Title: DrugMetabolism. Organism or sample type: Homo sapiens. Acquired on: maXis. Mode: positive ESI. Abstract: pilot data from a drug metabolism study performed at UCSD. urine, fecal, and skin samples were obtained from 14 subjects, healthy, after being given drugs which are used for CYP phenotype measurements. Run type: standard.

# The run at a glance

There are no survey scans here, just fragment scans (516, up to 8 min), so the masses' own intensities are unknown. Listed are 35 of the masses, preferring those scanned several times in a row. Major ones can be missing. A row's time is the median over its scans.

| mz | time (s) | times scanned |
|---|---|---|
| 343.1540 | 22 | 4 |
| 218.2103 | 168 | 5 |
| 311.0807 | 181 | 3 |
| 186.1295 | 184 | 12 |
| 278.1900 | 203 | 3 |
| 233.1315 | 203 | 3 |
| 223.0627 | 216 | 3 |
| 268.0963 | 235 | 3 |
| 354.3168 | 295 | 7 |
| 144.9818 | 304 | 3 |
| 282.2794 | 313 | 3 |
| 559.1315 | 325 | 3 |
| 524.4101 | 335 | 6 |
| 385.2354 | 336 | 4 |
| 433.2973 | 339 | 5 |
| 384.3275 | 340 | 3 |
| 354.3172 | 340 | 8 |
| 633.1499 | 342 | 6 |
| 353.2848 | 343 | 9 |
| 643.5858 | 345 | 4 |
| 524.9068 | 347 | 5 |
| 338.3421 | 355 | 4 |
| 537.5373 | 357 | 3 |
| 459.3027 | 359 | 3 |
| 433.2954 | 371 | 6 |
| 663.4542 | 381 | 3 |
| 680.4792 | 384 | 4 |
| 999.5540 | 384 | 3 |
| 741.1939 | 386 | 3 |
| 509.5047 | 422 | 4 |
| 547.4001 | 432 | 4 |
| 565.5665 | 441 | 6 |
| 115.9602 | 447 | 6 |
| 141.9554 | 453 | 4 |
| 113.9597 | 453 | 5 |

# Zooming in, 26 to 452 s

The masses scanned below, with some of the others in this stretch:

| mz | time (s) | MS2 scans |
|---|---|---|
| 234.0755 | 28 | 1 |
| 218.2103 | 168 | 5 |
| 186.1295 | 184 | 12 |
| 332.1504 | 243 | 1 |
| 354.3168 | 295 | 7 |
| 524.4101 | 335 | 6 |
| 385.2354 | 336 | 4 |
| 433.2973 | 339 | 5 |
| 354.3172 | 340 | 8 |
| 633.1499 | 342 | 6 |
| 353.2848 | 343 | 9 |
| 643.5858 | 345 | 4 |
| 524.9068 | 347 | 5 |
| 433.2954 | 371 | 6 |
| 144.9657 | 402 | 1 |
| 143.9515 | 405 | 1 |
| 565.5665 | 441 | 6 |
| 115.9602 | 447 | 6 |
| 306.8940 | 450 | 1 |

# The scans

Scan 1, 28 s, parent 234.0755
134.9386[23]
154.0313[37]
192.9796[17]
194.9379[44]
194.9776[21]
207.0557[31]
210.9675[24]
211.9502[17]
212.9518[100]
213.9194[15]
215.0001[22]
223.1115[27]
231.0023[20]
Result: Best ion formula, uncertain: C10H13NNaO4+. Another ion of the same compound would help confirm this.

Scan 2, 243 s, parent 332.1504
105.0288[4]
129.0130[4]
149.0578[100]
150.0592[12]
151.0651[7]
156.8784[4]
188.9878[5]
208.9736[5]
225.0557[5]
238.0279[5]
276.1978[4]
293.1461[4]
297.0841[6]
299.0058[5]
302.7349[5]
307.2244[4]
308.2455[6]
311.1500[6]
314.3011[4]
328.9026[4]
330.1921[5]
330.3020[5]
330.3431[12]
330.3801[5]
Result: [M+NH4]+ of C18H18O5; best candidate, uncertain: Diethylene glycol dibenzoate, O=C(OCCOCCOC(=O)c1ccccc1)c1ccccc1. This scan alone may not settle the call. (p = 0.66).
Chance of each structure for C18H18O5 [M+NH4]+:
- Diethylene glycol dibenzoate, O=C(OCCOCCOC(=O)c1ccccc1)c1ccccc1 66%
- none of these 34%

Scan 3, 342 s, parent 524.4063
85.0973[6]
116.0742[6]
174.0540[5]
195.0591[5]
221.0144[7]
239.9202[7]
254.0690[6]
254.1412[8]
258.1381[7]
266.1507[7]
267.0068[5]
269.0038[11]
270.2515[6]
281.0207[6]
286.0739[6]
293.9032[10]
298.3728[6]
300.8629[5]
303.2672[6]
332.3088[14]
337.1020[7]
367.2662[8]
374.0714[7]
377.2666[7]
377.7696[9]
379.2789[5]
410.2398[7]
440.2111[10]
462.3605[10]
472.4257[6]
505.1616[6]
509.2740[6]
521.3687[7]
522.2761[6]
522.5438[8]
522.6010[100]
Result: Best ion formula, uncertain: C27H59NO6P+. Much of the strong signal is not assigned to this ion.

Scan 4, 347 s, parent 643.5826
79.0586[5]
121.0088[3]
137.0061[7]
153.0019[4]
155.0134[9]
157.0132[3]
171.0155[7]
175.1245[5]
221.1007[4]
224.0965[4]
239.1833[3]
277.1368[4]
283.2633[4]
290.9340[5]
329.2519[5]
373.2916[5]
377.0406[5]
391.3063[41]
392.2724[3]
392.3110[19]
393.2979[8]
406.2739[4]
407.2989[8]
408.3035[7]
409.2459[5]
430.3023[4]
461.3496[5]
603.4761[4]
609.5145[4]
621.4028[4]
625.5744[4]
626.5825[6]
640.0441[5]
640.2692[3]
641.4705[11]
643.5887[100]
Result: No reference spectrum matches. Candidate ion formulas, none certain: C39H79O6+ 0.37.

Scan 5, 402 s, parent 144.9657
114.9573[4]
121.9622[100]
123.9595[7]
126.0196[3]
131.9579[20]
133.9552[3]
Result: Likely inorganic or metal-containing ion. (p = 0.80)

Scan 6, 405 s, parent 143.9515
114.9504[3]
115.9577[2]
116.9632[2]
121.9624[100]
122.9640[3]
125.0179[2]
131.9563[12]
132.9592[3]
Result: Likely inorganic or metal-containing ion. (p = 0.80)

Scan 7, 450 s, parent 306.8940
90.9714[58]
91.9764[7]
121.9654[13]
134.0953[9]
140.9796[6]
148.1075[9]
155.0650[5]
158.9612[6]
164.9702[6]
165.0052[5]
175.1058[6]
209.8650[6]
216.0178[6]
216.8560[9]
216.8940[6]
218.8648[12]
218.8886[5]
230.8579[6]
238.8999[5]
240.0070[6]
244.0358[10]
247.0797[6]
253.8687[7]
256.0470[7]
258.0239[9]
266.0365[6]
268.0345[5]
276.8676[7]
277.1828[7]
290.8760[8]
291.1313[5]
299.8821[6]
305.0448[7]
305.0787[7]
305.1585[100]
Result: Likely inorganic or metal-containing ion. This scan alone may not settle the call. (p = 0.78)

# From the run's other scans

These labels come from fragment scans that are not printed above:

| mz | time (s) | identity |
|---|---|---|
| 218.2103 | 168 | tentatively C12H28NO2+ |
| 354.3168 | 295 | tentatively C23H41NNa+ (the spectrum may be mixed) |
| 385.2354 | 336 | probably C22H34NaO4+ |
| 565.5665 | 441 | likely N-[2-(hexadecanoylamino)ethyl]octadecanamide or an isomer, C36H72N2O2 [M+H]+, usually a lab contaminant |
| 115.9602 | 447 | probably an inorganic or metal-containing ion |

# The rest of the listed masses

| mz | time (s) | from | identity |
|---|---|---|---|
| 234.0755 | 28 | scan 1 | tentatively C10H13NNaO4+ |
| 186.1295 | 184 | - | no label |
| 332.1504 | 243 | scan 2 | tentatively Diethylene glycol dibenzoate, C18H18O5 [M+NH4]+, usually a lab contaminant |
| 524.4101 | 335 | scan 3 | tentatively C27H59NO6P+ (the spectrum may be mixed) |
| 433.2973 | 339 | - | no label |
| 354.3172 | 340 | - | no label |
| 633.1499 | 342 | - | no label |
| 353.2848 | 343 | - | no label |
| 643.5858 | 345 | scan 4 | no label |
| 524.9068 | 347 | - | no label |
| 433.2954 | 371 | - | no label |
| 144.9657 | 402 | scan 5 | probably an inorganic or metal-containing ion |
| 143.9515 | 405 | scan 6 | probably an inorganic or metal-containing ion |
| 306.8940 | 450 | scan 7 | probably an inorganic or metal-containing ion |